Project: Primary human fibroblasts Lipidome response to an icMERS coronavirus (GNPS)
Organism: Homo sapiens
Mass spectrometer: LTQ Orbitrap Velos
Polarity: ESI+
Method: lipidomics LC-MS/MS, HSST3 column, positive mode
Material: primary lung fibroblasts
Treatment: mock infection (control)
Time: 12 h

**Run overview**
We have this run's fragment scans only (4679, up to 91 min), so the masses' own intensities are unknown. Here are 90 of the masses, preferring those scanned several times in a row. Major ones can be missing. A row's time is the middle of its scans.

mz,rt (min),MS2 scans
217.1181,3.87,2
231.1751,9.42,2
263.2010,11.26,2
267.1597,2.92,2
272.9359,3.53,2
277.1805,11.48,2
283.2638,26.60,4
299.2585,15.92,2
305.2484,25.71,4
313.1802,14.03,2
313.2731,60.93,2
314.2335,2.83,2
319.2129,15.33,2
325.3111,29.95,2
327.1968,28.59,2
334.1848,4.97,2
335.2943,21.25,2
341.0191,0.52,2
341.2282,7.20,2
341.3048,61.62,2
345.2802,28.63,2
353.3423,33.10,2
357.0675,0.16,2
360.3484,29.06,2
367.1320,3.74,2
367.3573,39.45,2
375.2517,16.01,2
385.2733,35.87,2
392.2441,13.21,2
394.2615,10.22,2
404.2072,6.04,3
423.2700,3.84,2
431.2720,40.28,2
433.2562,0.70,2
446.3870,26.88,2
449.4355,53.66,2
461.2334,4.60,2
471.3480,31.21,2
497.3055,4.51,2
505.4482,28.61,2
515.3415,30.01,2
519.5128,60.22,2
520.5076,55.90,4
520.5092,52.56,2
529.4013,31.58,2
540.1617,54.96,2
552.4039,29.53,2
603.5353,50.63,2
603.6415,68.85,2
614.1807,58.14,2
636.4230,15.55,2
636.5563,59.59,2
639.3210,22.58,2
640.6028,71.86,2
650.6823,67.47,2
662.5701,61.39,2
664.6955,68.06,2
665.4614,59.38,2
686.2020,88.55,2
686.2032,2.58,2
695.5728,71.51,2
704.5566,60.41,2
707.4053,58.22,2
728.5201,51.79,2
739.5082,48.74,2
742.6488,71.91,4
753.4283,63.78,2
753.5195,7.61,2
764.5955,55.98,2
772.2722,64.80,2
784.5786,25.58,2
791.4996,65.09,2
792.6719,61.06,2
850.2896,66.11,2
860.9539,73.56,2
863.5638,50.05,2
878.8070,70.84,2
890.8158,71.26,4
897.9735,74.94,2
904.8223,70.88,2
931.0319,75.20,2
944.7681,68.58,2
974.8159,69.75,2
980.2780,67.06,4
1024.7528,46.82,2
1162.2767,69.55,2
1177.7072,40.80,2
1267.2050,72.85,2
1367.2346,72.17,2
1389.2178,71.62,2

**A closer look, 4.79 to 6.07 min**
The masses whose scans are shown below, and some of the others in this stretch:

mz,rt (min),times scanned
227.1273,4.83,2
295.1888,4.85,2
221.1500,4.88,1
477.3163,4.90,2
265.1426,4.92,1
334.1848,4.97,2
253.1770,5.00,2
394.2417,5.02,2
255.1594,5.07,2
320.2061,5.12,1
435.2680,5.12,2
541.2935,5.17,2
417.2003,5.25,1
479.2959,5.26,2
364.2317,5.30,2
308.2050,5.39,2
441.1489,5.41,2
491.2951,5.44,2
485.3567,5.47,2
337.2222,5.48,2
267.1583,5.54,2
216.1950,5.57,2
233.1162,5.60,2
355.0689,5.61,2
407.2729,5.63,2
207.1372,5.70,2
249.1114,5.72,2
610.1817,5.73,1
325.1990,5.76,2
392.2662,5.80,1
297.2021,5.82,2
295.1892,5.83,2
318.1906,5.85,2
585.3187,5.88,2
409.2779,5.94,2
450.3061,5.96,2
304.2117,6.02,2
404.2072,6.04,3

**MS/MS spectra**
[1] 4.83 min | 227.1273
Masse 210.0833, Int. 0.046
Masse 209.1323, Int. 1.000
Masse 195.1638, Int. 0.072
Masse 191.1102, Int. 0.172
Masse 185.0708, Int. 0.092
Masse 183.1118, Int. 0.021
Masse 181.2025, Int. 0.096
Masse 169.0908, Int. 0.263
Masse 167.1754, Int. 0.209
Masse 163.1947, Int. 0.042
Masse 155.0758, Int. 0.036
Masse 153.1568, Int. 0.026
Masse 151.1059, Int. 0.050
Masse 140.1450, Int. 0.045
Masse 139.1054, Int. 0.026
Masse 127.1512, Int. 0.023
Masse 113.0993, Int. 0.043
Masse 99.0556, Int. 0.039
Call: Ion formula C12H19O4+; adduct and structure open. This scan alone may not settle the call. Much of the strong signal is not assigned to this ion.

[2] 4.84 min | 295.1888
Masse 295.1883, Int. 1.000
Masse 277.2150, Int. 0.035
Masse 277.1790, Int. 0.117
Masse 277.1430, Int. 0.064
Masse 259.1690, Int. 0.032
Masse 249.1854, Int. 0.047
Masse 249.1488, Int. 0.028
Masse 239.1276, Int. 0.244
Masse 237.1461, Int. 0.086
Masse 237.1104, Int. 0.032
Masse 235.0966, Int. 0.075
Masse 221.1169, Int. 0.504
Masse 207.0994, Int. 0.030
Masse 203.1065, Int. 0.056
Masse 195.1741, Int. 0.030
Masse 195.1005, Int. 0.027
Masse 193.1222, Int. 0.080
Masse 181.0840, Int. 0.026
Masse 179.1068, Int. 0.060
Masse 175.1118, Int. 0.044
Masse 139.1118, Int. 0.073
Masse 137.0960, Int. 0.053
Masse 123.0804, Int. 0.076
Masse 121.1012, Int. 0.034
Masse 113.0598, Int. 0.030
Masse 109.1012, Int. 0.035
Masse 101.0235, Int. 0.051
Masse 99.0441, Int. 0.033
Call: Ion formula C17H27O4+; adduct and structure open. Confidence 0.99.
Peaks:
  295.1883 C17H27O4+ (precursor)
  277.1790 C17H25O3+ (loss of H2O)
  259.1690 C17H23O2+ (loss of 2 H2O)
  249.1854 C16H25O2+ (loss of CH2O2)
  249.1488 C15H21O3+ (loss of C2H6O)
  239.1276 C13H19O4+ (loss of C4H8)
  221.1169 C13H17O3+ (loss of C4H10O)
  195.1741 C13H23O+
  195.1005 C11H15O3+
  193.1222 C12H17O2+
  179.1068 C11H15O2+
  175.1118 C12H15O+
  139.1118 C9H15O+
  137.0960 C9H13O+
  123.0804 C8H11O+
  121.1012 C9H13+
  113.0598 C6H9O2+
  109.1012 C8H13+
  101.0235 C4H5O3+
  99.0441 C5H7O2+

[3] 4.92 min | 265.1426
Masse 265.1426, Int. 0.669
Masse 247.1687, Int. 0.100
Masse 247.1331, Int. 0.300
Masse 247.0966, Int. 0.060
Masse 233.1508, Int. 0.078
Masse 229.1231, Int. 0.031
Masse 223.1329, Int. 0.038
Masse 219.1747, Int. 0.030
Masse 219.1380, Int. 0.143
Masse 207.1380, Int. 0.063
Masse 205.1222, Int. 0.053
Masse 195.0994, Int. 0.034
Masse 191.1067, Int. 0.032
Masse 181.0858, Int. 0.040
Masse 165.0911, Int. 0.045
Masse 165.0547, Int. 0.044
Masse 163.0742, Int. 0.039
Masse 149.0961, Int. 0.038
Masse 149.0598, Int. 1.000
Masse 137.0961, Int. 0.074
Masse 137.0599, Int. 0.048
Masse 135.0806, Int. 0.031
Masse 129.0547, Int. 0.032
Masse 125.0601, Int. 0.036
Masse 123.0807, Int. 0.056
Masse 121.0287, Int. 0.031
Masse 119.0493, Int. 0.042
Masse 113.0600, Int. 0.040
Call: Ion formula C15H21O4+; adduct and structure open. Confidence 1.00.
Peaks:
  265.1426 C15H21O4+ (precursor)
  247.1331 C15H19O3+ (loss of H2O)
  219.1380 C14H19O2+ (loss of CH2O2)
  207.1380 C13H19O2+ (loss of C2H2O2)
  205.1222 C13H17O2+ (loss of C2H4O2)
  165.0911 C10H13O2+
  165.0547 C9H9O3+
  149.0598 C9H9O2+
  137.0961 C9H13O+
  137.0599 C8H9O2+
  123.0807 C8H11O+
  119.0493 C8H7O+
  113.0600 C6H9O2+

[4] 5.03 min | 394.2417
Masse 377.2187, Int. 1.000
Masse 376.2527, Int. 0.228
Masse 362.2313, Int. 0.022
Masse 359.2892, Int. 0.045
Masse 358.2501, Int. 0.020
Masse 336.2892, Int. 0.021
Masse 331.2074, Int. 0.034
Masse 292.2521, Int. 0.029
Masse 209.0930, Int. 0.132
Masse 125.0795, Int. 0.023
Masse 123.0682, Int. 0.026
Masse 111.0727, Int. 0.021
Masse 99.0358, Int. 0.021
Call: Tentative formulas, best first: C18H36NO8+ 0.21.

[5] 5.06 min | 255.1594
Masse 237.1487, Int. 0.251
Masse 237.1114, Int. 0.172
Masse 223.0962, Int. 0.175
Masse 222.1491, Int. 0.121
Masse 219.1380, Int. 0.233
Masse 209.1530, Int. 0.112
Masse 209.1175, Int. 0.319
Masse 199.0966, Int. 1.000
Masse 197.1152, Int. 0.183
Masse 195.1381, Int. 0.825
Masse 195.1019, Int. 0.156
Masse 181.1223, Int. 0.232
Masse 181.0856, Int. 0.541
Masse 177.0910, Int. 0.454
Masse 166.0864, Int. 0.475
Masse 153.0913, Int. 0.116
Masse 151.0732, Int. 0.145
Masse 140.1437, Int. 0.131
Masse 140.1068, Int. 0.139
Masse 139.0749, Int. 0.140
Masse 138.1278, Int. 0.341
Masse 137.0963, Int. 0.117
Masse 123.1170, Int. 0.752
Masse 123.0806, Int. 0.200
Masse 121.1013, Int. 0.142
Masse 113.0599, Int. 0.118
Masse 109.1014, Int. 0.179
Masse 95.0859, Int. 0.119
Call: Likely formula C14H22O4 ([M+H]+, ion C14H23O4+). Confidence 0.85.
Candidates for C14H22O4 [M+H]+, with the chance of each:
  C=C1C(=O)OC(CCCCCCCC)C1C(=O)O (0.14)
  diethyl 2-[(E)-but-2-en-2-yl]-2-prop-2-enylpropanedioate, C=CCC(C(=O)OCC)(C(=O)OCC)C(C)=CC (0.04)
  not listed (0.82)
Peaks:
  237.1487 C14H21O3+ (loss of H2O)
  219.1380 C14H19O2+ (loss of 2 H2O)
  209.1530 C13H21O2+ (loss of CH2O2)
  209.1175 C12H17O3+ (loss of C2H6O)
  199.0966 C10H15O4+ (loss of C4H8)
  195.1381 C12H19O2+ (loss of C2H4O2)
  195.1019 C11H15O3+ (loss of C3H8O)
  181.1223 C11H17O2+ (loss of C3H6O2)
  181.0856 C10H13O3+ (loss of C4H10O)
  177.0910 C11H13O2+
  153.0913 C9H13O2+
  139.0749 C8H11O2+
  137.0963 C9H13O+
  123.1170 C9H15+
  123.0806 C8H11O+
  121.1013 C9H13+
  113.0599 C6H9O2+
  109.1014 C8H13+
  95.0859 C7H11+

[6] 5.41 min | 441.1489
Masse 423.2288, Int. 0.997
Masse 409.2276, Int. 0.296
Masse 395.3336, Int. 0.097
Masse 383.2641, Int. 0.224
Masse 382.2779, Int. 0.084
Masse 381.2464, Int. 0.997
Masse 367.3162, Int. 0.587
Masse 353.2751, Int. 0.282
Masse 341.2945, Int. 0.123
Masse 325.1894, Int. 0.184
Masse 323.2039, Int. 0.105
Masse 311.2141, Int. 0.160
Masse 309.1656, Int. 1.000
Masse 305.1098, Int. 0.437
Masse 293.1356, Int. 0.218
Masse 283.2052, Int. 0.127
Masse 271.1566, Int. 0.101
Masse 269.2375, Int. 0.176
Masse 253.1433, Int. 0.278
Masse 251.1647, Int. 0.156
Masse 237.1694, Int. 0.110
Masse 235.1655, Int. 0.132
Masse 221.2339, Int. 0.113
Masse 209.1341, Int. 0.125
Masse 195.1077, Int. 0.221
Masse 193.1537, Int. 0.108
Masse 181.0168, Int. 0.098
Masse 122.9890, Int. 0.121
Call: Ion formula C22H26NaO8+; adduct and structure open. This scan alone may not settle the call. Much of the strong signal is not assigned to this ion.

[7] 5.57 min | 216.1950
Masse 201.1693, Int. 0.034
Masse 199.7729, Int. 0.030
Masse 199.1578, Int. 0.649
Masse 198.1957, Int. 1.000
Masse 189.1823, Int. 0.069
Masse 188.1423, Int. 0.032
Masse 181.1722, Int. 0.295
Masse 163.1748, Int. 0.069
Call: Best ion formula, uncertain: C12H26NO2+. Much of the strong signal is not assigned to this ion.

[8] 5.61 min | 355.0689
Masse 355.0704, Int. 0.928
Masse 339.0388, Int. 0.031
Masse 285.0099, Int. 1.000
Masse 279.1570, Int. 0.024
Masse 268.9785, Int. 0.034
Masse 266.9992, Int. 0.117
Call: Likely siloxane background ion. Confidence 0.95.

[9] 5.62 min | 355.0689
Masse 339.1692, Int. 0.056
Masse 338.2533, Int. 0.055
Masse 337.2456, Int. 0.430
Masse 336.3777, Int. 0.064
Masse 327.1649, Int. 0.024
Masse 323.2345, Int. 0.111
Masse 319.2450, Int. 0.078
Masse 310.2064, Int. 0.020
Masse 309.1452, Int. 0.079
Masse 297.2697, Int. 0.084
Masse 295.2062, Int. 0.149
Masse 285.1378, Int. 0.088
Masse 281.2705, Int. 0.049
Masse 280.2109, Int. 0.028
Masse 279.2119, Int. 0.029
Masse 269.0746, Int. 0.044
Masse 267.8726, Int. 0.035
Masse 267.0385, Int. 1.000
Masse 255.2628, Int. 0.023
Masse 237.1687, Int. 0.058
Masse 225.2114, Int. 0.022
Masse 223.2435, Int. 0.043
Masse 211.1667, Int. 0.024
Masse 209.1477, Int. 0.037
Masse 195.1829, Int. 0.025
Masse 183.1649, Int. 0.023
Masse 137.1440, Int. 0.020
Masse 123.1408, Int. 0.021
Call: Likely siloxane background ion. This scan alone may not settle the call. Confidence 0.93.

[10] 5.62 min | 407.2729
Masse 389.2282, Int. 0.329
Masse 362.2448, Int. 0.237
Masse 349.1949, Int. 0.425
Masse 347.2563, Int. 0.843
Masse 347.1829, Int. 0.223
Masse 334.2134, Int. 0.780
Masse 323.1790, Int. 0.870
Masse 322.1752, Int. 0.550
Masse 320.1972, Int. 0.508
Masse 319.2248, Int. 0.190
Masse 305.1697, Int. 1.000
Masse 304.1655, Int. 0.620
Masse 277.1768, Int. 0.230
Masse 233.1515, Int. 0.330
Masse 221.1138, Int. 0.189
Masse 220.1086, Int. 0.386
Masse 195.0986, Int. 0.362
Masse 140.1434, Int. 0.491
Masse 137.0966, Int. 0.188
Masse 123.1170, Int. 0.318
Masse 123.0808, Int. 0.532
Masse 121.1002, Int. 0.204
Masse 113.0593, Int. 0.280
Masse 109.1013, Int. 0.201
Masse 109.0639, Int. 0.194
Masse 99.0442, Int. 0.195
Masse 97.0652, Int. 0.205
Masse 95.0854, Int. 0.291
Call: Low-mass fragments fit 140.1434 C9H18N+, 137.0966 C9H13O+, 123.1170 C9H15+, 123.0808 C8H11O+, 109.1013 C8H13+, 97.0652 C6H9O+, 95.0854 C7H11+.

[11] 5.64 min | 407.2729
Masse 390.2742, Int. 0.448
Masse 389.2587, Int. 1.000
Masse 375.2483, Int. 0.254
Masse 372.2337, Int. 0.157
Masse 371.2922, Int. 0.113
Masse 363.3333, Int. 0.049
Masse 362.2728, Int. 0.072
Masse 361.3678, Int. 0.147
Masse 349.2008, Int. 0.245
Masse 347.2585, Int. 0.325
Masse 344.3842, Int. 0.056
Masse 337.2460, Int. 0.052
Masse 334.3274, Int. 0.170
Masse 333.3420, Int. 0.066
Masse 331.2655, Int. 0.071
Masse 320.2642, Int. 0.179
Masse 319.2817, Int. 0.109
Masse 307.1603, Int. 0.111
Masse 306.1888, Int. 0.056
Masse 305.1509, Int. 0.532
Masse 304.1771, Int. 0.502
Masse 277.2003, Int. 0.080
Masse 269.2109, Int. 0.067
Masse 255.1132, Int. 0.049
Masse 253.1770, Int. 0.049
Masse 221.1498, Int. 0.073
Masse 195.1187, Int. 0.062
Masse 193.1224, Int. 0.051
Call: Precursor loses CH4O to 375.2483, H2O + NH3 to 372.2337.

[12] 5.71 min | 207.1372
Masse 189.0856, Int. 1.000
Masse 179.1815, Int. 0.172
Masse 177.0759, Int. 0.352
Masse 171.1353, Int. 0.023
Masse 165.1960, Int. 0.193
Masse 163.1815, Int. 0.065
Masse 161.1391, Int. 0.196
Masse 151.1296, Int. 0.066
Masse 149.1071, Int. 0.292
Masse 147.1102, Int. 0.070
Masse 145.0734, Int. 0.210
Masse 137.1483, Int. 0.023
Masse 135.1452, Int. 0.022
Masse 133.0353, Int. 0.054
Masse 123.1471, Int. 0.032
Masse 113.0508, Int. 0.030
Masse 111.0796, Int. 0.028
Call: Ion formula C13H19O2+; adduct and structure open. This scan alone may not settle the call. Much of the strong signal is not assigned to this ion.

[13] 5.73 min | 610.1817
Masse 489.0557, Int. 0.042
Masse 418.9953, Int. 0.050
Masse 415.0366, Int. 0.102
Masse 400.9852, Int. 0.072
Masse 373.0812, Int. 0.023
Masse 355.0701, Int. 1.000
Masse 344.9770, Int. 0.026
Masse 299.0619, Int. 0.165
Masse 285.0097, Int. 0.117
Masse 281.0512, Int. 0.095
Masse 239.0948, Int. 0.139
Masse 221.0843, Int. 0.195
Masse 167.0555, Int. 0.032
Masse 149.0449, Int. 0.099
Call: Likely siloxane background ion. This scan alone may not settle the call. Confidence 0.89.

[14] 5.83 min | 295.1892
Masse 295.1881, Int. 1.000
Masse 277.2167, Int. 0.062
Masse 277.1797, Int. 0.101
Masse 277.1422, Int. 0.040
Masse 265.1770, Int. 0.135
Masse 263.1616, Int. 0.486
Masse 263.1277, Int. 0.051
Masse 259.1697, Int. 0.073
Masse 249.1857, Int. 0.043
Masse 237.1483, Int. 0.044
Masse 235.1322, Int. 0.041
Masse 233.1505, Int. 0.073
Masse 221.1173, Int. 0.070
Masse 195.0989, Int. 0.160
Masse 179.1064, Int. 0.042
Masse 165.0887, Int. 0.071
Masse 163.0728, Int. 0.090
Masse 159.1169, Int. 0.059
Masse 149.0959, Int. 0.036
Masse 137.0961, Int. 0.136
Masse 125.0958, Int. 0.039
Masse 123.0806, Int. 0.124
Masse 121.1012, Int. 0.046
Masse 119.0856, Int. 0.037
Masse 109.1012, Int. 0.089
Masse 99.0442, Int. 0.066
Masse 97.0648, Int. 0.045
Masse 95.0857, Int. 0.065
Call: Likely formula C17H26O4 ([M+H]+, ion C17H27O4+).

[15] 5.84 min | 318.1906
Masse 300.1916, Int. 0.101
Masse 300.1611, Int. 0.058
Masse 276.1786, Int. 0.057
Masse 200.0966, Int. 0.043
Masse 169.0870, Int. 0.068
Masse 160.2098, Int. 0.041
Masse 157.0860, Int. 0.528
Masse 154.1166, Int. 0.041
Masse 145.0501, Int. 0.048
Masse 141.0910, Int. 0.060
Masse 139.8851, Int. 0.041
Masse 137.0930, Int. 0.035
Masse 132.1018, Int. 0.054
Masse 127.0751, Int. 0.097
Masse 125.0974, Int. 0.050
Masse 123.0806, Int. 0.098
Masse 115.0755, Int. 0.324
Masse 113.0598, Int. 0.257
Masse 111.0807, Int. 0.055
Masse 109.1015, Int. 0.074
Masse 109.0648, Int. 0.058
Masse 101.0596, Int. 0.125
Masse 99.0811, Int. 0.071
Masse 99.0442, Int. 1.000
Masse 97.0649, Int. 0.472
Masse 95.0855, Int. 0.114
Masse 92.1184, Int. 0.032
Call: Tentative formulas, best first: C15H28NO6+ 0.66. Under C15H28NO6+: peaks explained: 169.0870 C9H13O3+, 157.0860 C8H13O3+, 145.0501 C6H9O4+, 141.0910 C8H13O2+, 132.1018 C6H14NO2+, 127.0751 C7H11O2+, 123.0806 C8H11O+, 115.0755 C6H11O2+, 113.0598 C6H9O2+, 111.0807 C7H11O+, 109.1015 C8H13+, 109.0648 C7H9O+, 101.0596 C5H9O2+, 99.0811 C6H11O+, 99.0442 C5H7O2+, 97.0649 C6H9O+, 95.0855 C7H11+.

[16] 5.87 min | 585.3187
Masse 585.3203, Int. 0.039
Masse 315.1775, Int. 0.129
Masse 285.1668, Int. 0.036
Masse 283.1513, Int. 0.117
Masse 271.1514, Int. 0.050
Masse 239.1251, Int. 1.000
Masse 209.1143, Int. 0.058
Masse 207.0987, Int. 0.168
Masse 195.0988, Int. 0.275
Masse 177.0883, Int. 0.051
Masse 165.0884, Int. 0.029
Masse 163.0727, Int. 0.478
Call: Tentative formulas, best first: C35H46NaO6+ 0.12.

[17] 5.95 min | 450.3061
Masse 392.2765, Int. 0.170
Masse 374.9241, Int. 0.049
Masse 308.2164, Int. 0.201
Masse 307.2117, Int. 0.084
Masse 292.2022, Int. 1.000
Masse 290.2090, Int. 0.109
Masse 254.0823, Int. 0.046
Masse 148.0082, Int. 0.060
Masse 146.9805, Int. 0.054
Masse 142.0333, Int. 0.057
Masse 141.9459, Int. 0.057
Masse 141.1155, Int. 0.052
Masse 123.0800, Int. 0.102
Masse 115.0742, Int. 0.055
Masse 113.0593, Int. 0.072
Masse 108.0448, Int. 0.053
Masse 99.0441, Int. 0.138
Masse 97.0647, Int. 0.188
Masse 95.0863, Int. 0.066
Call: Low-mass fragments fit 108.0448 C6H6NO+, 95.0863 C7H11+.

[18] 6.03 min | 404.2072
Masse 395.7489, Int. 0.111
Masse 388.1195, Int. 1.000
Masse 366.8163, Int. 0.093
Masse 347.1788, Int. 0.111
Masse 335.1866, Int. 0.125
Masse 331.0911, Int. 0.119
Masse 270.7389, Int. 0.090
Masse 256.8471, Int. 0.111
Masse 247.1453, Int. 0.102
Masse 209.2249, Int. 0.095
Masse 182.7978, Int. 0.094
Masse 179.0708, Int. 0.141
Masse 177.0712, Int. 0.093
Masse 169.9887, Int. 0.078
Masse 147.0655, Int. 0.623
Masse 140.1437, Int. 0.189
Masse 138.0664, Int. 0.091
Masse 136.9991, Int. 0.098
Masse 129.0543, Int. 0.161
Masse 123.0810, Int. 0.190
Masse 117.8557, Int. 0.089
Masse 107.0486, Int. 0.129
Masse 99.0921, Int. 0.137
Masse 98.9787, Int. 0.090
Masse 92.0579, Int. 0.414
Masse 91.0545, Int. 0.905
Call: Ion formula C22H30NO6+; adduct and structure open. This scan alone may not settle the call. Confidence 0.92.
Peaks:
  335.1866 C19H27O5+ (loss of C3H3NO)
  179.0708 C10H11O3+
  147.0655 C6H11O4+
  129.0543 C6H9O3+
  123.0810 C8H11O+
  107.0486 C7H7O+
  91.0545 C7H7+

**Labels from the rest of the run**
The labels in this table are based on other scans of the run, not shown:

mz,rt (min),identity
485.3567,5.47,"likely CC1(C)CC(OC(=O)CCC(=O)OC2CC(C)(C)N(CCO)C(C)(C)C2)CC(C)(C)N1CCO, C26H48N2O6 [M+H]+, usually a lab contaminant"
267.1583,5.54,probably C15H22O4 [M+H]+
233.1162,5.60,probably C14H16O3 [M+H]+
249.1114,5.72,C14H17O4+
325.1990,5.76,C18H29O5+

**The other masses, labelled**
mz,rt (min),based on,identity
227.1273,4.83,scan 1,probably C12H19O4+ (the spectrum may be mixed)
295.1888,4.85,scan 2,C17H27O4+
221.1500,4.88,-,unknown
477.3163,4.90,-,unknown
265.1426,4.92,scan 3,C15H21O4+
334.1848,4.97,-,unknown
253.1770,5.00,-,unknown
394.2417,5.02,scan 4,unknown
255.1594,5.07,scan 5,probably C14H22O4 [M+H]+
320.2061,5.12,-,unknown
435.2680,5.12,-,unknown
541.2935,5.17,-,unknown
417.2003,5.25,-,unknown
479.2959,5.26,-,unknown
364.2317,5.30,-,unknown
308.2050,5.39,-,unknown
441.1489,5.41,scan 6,probably C22H26NaO8+ (the spectrum may be mixed)
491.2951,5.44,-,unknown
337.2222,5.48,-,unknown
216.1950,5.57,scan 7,tentatively C12H26NO2+ (the spectrum may be mixed)
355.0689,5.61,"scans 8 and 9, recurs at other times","probably a siloxane background ion (perhaps background, or a peak's tail)"
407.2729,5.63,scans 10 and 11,unknown
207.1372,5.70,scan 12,probably C13H19O2+ (the spectrum may be mixed)
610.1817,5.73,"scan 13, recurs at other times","probably a siloxane background ion (perhaps background, or a peak's tail)"
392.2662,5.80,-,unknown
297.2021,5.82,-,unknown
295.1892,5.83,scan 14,probably C17H26O4 [M+H]+
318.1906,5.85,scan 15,unknown
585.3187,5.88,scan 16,unknown
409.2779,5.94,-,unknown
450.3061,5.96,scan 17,unknown
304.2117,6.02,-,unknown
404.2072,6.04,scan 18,probably C22H30NO6+